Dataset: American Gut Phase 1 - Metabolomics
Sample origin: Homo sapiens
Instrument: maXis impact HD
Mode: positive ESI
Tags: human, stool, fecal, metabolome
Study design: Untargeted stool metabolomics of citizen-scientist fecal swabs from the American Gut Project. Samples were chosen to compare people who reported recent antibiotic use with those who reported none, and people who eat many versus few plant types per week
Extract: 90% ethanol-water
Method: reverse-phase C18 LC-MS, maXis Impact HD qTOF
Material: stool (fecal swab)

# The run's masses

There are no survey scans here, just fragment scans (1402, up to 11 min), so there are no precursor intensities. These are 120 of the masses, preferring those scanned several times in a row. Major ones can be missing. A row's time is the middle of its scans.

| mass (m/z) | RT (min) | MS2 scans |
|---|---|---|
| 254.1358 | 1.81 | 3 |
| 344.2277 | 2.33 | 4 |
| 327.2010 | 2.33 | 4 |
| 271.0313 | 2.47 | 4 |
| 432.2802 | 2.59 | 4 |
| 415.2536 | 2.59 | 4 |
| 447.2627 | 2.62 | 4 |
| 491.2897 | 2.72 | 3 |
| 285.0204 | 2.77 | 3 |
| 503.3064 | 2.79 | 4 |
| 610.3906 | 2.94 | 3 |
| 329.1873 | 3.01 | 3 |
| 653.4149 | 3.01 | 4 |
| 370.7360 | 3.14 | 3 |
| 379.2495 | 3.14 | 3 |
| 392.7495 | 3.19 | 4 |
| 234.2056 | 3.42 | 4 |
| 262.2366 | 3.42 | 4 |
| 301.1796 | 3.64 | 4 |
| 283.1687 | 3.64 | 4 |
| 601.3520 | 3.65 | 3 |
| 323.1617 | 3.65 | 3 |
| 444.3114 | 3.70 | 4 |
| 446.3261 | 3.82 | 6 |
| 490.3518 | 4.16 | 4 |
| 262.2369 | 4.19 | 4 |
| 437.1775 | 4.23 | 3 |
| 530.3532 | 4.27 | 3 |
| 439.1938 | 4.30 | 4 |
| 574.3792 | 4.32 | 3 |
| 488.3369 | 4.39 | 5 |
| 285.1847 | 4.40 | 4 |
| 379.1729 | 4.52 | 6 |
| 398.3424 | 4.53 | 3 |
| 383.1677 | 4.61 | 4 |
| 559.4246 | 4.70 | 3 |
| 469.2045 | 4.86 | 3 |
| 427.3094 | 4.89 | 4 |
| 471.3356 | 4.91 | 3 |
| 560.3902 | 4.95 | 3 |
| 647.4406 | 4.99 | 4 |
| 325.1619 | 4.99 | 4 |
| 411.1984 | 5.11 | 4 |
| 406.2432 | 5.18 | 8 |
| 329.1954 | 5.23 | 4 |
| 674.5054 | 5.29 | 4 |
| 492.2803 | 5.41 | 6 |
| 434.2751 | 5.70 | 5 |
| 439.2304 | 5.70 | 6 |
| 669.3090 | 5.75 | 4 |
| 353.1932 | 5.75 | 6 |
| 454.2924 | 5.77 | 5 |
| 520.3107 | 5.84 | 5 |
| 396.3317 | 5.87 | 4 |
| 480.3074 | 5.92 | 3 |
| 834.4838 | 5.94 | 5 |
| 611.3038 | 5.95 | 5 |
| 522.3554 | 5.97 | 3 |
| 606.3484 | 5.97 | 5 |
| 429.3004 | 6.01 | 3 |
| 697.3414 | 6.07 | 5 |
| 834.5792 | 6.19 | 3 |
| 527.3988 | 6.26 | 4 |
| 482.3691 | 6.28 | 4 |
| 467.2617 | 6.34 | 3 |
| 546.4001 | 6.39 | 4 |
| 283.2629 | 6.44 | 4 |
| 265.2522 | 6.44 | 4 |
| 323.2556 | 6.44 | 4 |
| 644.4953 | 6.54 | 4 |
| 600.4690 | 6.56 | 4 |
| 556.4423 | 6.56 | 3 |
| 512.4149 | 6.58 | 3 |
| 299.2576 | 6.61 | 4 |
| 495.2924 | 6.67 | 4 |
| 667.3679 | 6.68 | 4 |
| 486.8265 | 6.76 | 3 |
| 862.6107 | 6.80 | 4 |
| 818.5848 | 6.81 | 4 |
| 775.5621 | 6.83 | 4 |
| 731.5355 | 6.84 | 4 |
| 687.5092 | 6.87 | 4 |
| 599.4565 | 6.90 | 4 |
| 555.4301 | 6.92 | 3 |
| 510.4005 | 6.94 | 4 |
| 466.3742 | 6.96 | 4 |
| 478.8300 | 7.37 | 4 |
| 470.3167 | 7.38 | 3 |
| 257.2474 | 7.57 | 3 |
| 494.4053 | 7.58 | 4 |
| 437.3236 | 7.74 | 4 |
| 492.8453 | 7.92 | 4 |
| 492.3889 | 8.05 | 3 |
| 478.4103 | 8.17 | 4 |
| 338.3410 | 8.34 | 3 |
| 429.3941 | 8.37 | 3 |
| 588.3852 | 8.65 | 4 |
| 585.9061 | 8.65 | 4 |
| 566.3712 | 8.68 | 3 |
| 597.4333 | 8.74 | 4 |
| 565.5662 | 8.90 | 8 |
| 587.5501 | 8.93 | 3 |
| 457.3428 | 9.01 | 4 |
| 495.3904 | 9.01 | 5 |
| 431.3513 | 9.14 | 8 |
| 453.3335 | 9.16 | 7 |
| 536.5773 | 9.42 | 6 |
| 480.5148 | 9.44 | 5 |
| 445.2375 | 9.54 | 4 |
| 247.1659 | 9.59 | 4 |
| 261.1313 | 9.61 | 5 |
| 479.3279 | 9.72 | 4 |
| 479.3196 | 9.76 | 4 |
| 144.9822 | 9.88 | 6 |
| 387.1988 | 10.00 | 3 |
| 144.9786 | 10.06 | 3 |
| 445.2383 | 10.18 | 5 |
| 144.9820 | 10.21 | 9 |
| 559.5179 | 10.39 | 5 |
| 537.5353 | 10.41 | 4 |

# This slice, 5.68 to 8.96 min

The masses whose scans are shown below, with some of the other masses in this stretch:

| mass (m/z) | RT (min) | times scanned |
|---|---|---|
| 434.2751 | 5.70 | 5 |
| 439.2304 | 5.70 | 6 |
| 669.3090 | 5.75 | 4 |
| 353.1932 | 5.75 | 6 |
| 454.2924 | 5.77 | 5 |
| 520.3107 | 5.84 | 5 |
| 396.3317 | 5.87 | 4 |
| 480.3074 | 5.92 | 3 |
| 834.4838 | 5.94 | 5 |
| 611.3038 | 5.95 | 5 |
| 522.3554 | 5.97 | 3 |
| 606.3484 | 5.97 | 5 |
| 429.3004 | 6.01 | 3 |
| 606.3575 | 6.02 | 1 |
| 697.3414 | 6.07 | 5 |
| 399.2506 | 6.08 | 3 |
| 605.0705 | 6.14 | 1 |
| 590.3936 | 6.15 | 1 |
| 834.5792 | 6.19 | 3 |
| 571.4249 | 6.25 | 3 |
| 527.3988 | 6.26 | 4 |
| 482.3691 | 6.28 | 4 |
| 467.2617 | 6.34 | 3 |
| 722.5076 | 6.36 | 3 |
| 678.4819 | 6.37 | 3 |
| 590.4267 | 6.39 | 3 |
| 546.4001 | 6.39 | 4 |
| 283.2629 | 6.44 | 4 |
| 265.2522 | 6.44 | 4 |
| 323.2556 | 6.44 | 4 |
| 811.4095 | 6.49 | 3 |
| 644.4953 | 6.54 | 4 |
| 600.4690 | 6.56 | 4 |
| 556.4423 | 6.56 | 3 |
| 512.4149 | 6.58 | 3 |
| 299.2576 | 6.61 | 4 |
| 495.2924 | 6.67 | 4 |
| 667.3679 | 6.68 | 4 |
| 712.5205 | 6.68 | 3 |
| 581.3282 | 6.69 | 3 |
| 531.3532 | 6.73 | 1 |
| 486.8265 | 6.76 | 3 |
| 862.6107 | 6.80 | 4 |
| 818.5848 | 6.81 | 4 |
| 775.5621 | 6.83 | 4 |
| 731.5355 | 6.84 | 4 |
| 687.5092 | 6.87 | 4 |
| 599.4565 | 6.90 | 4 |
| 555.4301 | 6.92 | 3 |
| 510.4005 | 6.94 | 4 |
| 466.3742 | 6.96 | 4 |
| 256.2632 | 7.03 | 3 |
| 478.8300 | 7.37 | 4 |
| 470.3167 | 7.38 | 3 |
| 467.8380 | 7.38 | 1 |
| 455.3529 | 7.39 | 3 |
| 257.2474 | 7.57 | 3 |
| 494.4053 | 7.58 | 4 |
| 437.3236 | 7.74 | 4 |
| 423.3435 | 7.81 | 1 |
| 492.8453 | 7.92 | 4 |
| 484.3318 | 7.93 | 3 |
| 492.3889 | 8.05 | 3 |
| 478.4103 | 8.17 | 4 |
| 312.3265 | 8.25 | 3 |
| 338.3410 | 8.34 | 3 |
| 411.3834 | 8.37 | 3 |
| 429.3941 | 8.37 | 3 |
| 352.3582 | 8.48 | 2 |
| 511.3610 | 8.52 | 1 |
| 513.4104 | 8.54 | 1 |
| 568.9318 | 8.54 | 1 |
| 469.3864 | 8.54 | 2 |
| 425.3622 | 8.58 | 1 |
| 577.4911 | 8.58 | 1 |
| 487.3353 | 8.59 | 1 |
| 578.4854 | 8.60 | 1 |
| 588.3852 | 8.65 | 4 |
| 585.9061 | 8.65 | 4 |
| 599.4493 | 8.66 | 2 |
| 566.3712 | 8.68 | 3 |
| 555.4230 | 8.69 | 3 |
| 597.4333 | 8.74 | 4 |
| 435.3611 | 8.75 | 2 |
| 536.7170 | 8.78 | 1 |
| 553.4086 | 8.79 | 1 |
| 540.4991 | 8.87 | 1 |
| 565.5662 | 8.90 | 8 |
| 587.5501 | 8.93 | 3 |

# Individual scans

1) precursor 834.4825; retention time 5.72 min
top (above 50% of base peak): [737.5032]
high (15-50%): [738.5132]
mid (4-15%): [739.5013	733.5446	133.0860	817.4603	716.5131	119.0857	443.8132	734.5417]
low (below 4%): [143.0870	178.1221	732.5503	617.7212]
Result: Fragments with one fitting formula: 133.0860 C6H13O3+, 119.0857 C9H11+.

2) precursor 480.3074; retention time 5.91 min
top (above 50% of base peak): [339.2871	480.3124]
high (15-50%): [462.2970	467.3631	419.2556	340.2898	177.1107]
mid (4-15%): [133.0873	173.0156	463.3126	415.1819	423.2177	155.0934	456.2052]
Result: lysophosphatidylethanolamine; LPE 18:1; C23H46NO7P; [M+H]+. The chain is known only by its carbons and double bonds.
Peaks: m/z 177.1107 C8H17O4+; m/z 339.2871 C21H39O3+ (C2H8NO4P lost); m/z 419.2556 C21H40O6P+ (C2H7NO lost); m/z 462.2970 C23H45NO6P+ (H2O lost); m/z 480.3124 precursor

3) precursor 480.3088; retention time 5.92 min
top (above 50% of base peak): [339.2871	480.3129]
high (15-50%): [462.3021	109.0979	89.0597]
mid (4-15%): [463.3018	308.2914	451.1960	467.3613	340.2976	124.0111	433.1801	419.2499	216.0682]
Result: Fragments are those of a lysophosphatidylethanolamine. Mass fits LPE 18:1, C23H46NO7P, as [M+H]+.
Peaks: m/z 89.0597 C4H9O2+; m/z 339.2871 C21H39O3+ (C2H8NO4P lost); m/z 480.3129 precursor

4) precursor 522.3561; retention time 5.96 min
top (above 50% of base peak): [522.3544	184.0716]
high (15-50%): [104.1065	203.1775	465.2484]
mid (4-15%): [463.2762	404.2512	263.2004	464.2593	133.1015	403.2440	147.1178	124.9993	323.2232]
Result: lysophosphatidylcholine; LPC 18:1; C26H52NO7P; [M+H]+. The chain is known only by its carbons and double bonds.
Peaks: m/z 104.1065 C5H14NO+; m/z 124.9993 C2H6O4P+; m/z 133.1015 C10H13+; m/z 263.2004 C17H27O2+; m/z 522.3544 precursor

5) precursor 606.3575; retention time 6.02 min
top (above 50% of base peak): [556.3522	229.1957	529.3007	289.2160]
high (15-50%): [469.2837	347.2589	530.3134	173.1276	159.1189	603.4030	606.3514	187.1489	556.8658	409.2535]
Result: Unknown.

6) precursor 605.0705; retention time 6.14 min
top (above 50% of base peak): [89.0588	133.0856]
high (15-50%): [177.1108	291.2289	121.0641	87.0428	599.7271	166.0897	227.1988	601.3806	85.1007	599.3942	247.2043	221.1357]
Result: Fragments with one fitting formula: 89.0588 C4H9O2+, 85.1007 C6H13+. Often a marker: 89.0588 (polyethylene glycol unit); isomers are possible.

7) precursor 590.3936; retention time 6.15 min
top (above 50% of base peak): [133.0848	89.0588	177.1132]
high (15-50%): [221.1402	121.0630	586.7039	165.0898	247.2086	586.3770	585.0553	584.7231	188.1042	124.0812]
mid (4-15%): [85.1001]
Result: Fragments with one fitting formula: 89.0588 C4H9O2+, 85.1001 C6H13+. Often a marker: 89.0588 (polyethylene glycol unit); isomers are possible.

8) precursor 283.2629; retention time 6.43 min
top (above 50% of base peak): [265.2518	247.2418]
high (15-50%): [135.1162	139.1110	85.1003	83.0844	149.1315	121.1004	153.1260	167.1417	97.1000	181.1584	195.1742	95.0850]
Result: Ion formula C18H35O2+; adduct and structure open.
Peaks: m/z 83.0844 C6H11+; m/z 85.1003 C6H13+ (C12H22O2 lost); m/z 95.0850 C7H11+ (C11H24O2 lost); m/z 97.1000 C7H13+ (C11H22O2 lost); m/z 121.1004 C9H13+; m/z 135.1162 C10H15+; m/z 139.1110 C9H15O+ (C9H20O lost); m/z 149.1315 C11H17+; m/z 167.1417 C11H19O+ (C7H16O lost); m/z 181.1584 C12H21O+ (C6H14O lost); m/z 195.1742 C13H23O+ (C5H12O lost); m/z 247.2418 C18H31+ (2 H2O lost); m/z 265.2518 C18H33O+ (H2O lost)

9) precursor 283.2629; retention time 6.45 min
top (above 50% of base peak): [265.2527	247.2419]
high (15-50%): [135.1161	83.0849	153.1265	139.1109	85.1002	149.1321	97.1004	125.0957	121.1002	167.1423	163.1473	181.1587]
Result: Ion formula C18H35O2+; adduct and structure open.
Peaks: m/z 83.0849 C6H11+; m/z 85.1002 C6H13+ (C12H22O2 lost); m/z 97.1004 C7H13+ (C11H22O2 lost); m/z 121.1002 C9H13+; m/z 125.0957 C8H13O+ (C10H22O lost); m/z 135.1161 C10H15+; m/z 139.1109 C9H15O+ (C9H20O lost); m/z 149.1321 C11H17+; m/z 153.1265 C10H17O+ (C8H18O lost); m/z 167.1423 C11H19O+ (C7H16O lost); m/z 181.1587 C12H21O+ (C6H14O lost); m/z 247.2419 C18H31+ (2 H2O lost); m/z 265.2527 C18H33O+ (H2O lost)

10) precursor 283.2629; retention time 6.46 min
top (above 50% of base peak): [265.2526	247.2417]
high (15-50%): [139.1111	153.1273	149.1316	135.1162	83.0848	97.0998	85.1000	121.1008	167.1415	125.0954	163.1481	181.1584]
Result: Ion formula C18H35O2+; adduct and structure open.
Peaks: m/z 83.0848 C6H11+; m/z 121.1008 C9H13+; m/z 125.0954 C8H13O+ (C10H22O lost); m/z 135.1162 C10H15+; m/z 139.1111 C9H15O+ (C9H20O lost); m/z 149.1316 C11H17+; m/z 153.1273 C10H17O+ (C8H18O lost); m/z 181.1584 C12H21O+ (C6H14O lost); m/z 247.2417 C18H31+ (2 H2O lost); m/z 265.2526 C18H33O+ (H2O lost)

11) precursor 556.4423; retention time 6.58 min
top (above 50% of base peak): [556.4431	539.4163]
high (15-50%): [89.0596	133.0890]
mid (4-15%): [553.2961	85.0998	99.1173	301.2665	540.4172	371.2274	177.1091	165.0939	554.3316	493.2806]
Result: Ion formula C28H62NO9+; adduct and structure open.
Peaks: m/z 89.0596 C4H9O2+; m/z 99.1173 C7H15+; m/z 371.2274 C16H35O9+ (C12H27N lost); m/z 539.4163 C28H59O9+ (NH3 lost); m/z 556.4431 precursor

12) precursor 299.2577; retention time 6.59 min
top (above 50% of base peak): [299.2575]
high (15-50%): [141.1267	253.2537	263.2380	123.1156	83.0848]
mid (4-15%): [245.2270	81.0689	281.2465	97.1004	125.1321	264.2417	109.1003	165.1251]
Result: Ion formula C18H35O3+; adduct and structure open.
Peaks: m/z 81.0689 C6H9+; m/z 83.0848 C6H11+; m/z 97.1004 C7H13+; m/z 109.1003 C8H13+ (C10H22O3 lost); m/z 123.1156 C9H15+ (C9H20O3 lost); m/z 125.1321 C9H17+ (C9H18O3 lost); m/z 141.1267 C9H17O+ (C9H18O2 lost); m/z 245.2270 C18H29+ (3 H2O lost); m/z 253.2537 C17H33O+ (CH2O2 lost); m/z 263.2380 C18H31O+ (2 H2O lost); m/z 281.2465 C18H33O2+ (H2O lost); m/z 299.2575 precursor

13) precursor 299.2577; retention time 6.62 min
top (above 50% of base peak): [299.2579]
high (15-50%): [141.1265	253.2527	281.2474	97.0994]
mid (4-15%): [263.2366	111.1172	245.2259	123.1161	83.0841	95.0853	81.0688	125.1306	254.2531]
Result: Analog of FA 18:2; mass difference +18.0106, +H2O. That gives C18H35O3+. The formula is firmer than the structure.
Peaks: m/z 81.0688 C6H9+; m/z 95.0853 C7H11+; m/z 111.1172 C8H15+ (C10H20O3 lost); m/z 123.1161 C9H15+ (C9H20O3 lost); m/z 141.1265 C9H17O+ (C9H18O2 lost); m/z 245.2259 C18H29+ (3 H2O lost); m/z 263.2366 C18H31O+ (2 H2O lost); m/z 281.2474 C18H33O2+ (H2O lost); m/z 299.2579 precursor

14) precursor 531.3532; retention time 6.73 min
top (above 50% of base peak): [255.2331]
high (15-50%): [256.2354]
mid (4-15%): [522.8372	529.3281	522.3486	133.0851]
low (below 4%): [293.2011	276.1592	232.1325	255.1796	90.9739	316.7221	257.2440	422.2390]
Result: Ion formula C28H51O9+; adduct and structure open. A better scan would help confirm this.

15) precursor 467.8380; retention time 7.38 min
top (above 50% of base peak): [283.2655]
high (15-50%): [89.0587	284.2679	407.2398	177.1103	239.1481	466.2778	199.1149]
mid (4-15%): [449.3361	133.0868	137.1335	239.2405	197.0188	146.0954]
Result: Fragments with one fitting formula: 146.0954 C10H12N+, 89.0587 C4H9O2+. Often a marker: 89.0587 (polyethylene glycol unit); isomers are possible.

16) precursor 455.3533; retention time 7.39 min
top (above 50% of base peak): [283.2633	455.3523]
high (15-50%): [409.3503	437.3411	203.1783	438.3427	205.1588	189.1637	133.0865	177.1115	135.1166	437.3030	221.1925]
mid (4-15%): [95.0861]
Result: Ion formula C30H47O3+; adduct and structure open.
Chance of each structure: CC1CCC2(C(=O)O)CCC3(C)C(=CCC4C5(C)CC(=O)CC(C)(C)C5CCC43C)C2C1C as [M+H]+ 0.05; Hederagenin, CC1(C)CCC2(C(=O)O)CCC3(C)C(=CCC4C5(C)CCC(O)C(C)(CO)C5CCC43C)C2C1 as [M+H-H2O]+ 0.05; other 0.90
Peaks: m/z 95.0861 C7H11+; m/z 135.1166 C10H15+; m/z 189.1637 C14H21+; m/z 203.1783 C15H23+; m/z 205.1588 C14H21O+; m/z 283.2633 C18H35O2+ (C12H12O lost); m/z 437.3411 C30H45O2+ (H2O lost); m/z 455.3523 precursor

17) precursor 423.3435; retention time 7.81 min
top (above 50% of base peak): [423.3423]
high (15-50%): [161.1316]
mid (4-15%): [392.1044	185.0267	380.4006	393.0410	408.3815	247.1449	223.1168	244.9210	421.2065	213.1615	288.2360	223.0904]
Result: Ion formula C24H48NaO4+; adduct and structure open. This ion alone may not settle the call.

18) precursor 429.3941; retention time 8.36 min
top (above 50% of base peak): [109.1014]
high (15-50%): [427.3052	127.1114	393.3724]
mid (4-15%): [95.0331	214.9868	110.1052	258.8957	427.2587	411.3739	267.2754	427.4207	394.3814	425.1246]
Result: Best ion formula, uncertain: C26H53O4+. A better scan would help confirm this.
Peaks: m/z 95.0331 C2H7O4+; m/z 109.1014 C8H13+; m/z 127.1114 C8H15O+; m/z 393.3724 C26H49O2+ (2 H2O lost)

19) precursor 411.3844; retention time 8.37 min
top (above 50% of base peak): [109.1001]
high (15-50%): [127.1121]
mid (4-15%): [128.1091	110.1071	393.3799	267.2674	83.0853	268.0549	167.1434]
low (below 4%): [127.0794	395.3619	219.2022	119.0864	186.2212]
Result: Ion formula C26H51O3+; adduct and structure open. A better scan would help confirm this.
Chance of each structure for C26H50O3 [M+H]+: 4-(oxolan-2-yl)butan-2-yl octadecanoate, CCCCCCCCCCCCCCCCCC(=O)OC(C)CCC1CCCO1 0.10; octyl (Z,12R)-12-hydroxyoctadec-9-enoate, CCCCCCCCOC(=O)CCCCCCCC=CCC(O)CCCCCC 0.03; other 0.87
Peaks: m/z 83.0853 C6H11+; m/z 109.1001 C8H13+; m/z 127.1121 C8H15O+; m/z 167.1434 C11H19O+; m/z 267.2674 C18H35O+ (C8H16O2 lost)

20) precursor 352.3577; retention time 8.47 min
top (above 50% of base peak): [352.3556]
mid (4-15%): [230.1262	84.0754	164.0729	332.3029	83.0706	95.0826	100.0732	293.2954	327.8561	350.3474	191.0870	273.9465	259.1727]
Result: Best ion formula, uncertain: C23H46NO+. A better scan would help confirm this.

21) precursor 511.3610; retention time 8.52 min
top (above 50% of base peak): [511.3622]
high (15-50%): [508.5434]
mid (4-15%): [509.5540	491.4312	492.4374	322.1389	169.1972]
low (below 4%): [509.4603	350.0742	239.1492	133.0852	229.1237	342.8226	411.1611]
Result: Best ion formula, uncertain: C27H52NaO7+. This ion alone may not settle the call.

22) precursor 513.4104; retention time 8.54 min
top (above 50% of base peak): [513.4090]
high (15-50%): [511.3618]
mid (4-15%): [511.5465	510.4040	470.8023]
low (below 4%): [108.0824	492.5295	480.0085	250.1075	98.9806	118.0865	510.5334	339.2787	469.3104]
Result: Best ion formula, uncertain: C28H58NaO6+. This ion alone may not settle the call.

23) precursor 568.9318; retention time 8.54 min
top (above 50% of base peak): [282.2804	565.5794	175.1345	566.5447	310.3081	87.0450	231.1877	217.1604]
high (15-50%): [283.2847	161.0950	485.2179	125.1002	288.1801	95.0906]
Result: Not annotated.

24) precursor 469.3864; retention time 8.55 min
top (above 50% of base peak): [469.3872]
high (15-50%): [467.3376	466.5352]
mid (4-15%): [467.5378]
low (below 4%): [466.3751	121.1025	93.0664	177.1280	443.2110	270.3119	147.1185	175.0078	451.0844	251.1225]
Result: Best ion formula, uncertain: C26H54NaO5+. This ion alone may not settle the call.

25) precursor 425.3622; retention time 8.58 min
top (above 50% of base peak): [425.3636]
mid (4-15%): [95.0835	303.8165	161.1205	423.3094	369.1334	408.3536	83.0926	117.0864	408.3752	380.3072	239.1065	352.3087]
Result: Best ion formula, uncertain: C26H49O4+. A better scan would help confirm this.

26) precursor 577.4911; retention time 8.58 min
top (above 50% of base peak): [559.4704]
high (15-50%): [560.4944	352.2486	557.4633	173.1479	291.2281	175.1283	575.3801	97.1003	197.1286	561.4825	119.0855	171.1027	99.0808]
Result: Fragments with one fitting formula: 119.0855 C9H11+, 99.0808 C6H11O+, 97.1003 C7H13+.

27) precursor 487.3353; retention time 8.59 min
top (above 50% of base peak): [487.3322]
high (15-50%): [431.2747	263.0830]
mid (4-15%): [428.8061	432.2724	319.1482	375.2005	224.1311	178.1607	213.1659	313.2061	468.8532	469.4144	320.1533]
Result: Best ion formula, uncertain: C30H48O3P+. A better scan would help confirm this.

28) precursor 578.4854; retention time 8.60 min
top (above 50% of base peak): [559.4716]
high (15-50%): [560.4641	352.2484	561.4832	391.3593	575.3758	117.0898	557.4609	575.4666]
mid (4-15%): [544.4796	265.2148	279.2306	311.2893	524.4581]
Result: Best ion formula, uncertain: C36H65O5+. The selected precursor is its M+1 isotope peak.

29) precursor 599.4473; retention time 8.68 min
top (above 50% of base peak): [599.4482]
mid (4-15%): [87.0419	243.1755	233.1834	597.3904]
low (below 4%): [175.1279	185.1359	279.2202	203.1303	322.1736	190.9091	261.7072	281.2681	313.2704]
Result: Best ion formula, uncertain: C32H64NaO8+. This ion alone may not settle the call.

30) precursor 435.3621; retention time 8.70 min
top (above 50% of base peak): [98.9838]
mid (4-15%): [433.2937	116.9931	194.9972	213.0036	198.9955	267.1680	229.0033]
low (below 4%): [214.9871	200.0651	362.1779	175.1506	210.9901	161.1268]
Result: Tentatively Tris(2-ethylhexyl)phosphate, CCCCC(CC)COP(=O)(OCC(CC)CCCC)OCC(CC)CCCC (C24H51O4P, [M+H]+). Class: Organic phosphoric acids and derivatives.
Chance of each structure for C24H51O4P [M+H]+: Tris(2-ethylhexyl)phosphate, CCCCC(CC)COP(=O)(OCC(CC)CCCC)OCC(CC)CCCC 0.64; dodecyl dihexyl phosphate, CCCCCCCCCCCCOP(=O)(OCCCCCC)OCCCCCC 0.08; trioctyl phosphate, CCCCCCCCOP(=O)(OCCCCCCCC)OCCCCCCCC 0.06; didodecyl hydrogen phosphate, CCCCCCCCCCCCOP(=O)(O)OCCCCCCCCCCCC 0.03; other 0.19
Peaks: m/z 98.9838 H4O4P+

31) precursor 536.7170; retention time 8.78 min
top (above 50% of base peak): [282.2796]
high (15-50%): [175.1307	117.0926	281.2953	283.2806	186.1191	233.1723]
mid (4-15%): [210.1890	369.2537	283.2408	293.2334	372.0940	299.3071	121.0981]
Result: Unassigned.

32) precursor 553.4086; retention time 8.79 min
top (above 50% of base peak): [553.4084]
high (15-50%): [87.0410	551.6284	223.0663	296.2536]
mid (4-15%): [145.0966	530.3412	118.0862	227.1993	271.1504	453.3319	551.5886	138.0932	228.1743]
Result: Best ion formula, uncertain: C30H58NaO7+. A better scan would help confirm this.

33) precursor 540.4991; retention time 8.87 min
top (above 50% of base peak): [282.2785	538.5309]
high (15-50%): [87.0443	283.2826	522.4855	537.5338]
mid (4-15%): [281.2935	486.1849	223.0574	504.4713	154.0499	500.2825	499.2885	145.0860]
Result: Ion formula C33H66NO4+; adduct and structure open.

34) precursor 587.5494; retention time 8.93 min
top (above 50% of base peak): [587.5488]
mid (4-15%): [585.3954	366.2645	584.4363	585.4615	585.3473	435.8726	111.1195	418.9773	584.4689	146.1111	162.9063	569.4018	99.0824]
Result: Best ion formula, uncertain: C36H72N2NaO2+. This ion alone may not settle the call.

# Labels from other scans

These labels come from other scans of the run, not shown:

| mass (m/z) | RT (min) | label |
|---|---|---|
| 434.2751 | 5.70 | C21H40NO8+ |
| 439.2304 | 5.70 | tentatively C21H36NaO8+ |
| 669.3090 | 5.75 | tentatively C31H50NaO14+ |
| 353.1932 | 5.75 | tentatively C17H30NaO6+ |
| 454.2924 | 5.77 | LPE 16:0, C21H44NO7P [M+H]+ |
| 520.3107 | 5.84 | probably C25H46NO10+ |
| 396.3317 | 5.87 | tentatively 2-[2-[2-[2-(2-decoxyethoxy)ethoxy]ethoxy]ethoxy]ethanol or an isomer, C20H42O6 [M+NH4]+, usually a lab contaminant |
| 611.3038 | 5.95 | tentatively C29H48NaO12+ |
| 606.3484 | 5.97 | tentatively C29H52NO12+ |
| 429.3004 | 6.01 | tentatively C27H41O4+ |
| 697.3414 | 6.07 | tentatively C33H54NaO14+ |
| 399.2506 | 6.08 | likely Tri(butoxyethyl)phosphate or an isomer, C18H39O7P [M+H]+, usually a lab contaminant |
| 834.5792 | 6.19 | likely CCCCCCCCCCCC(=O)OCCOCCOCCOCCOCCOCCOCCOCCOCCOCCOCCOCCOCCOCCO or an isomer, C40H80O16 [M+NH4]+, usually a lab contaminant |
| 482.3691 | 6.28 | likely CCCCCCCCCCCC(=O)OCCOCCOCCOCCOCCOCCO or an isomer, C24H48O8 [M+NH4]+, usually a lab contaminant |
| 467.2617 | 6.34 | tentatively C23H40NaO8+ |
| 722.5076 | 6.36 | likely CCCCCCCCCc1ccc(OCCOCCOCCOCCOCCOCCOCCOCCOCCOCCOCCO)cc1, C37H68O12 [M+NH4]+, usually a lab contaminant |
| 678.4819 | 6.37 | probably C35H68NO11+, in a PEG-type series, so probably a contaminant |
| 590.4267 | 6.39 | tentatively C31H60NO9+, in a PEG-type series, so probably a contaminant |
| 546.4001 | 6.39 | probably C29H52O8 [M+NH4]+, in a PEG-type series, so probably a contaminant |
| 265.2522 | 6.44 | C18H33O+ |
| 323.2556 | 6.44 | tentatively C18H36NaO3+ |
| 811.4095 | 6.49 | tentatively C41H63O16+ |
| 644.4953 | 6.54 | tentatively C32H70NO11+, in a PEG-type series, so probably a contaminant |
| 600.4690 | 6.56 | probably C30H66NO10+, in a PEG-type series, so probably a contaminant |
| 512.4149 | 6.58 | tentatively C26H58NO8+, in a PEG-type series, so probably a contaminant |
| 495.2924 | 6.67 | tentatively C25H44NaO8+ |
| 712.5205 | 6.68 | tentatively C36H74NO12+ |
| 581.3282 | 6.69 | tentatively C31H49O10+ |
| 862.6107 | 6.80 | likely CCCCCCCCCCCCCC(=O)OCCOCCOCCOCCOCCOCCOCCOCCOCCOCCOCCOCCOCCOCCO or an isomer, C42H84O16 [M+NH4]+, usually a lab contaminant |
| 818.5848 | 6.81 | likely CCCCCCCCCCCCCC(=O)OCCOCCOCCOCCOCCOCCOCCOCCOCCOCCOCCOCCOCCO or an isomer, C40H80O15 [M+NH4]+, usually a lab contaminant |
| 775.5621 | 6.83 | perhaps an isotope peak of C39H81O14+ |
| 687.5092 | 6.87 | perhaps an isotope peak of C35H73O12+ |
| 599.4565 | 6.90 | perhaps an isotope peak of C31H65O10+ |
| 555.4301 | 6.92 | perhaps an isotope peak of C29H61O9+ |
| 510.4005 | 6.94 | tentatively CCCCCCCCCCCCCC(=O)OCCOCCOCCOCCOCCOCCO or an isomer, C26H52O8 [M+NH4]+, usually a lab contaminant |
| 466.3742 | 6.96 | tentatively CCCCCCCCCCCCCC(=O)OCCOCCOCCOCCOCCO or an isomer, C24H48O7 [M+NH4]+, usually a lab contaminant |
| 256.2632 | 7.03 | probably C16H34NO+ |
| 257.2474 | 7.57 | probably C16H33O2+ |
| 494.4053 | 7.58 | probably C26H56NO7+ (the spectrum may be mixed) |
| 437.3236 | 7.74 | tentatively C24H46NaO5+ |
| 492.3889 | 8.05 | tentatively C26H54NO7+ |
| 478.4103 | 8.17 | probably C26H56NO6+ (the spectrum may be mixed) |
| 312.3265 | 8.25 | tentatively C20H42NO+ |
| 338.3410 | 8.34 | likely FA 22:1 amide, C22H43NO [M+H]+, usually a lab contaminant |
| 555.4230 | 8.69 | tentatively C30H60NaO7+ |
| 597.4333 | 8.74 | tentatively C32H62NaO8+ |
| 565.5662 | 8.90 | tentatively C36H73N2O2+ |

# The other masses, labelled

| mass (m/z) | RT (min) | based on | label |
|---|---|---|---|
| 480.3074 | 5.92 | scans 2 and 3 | LPE 18:1, C23H46NO7P [M+H]+ |
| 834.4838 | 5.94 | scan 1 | no label |
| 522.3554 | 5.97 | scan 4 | LPC 18:1, C26H52NO7P [M+H]+ |
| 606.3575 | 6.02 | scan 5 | no label |
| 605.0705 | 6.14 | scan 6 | no label |
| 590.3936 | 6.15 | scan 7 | no label |
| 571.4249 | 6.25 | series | probably a PEG-type polymer or detergent, one of a series 44.026 Da apart in neutral mass |
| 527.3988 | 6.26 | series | probably a PEG-type polymer or detergent, one of a series 44.026 Da apart in neutral mass |
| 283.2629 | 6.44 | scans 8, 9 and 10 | C18H35O2+ |
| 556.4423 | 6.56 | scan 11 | C28H62NO9+, in a PEG-type series, so probably a contaminant |
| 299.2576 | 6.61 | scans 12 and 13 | C18H35O3+ |
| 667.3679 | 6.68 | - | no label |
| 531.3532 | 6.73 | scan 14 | probably C28H51O9+ |
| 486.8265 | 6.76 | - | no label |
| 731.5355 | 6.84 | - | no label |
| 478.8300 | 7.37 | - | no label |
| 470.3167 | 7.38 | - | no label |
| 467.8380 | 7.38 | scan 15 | no label |
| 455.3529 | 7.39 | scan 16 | C30H47O3+ |
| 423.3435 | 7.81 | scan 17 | probably C24H48NaO4+ |
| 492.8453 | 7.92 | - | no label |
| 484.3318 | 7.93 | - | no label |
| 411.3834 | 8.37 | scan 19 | probably C26H51O3+ |
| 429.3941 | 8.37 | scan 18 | tentatively C26H53O4+ |
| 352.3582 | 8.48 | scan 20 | tentatively C23H46NO+ |
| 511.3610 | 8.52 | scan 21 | tentatively C27H52NaO7+ |
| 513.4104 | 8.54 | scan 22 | tentatively C28H58NaO6+ |
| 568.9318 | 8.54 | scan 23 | no label |
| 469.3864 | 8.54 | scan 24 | tentatively C26H54NaO5+ |
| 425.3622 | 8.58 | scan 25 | tentatively C26H49O4+ |
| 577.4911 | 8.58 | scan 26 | no label |
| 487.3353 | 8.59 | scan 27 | tentatively C30H48O3P+ |
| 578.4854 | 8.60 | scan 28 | perhaps an isotope peak of C36H65O5+ |
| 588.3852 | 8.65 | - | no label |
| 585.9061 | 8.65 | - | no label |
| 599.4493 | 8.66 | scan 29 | tentatively C32H64NaO8+ |
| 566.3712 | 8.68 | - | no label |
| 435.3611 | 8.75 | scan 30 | tentatively Tris(2-ethylhexyl)phosphate, C24H51O4P [M+H]+, usually a lab contaminant |
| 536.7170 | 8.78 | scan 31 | no label |
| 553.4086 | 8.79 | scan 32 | tentatively C30H58NaO7+ |
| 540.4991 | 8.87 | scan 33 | probably C33H66NO4+ |
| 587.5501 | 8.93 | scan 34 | tentatively C36H72N2NaO2+ |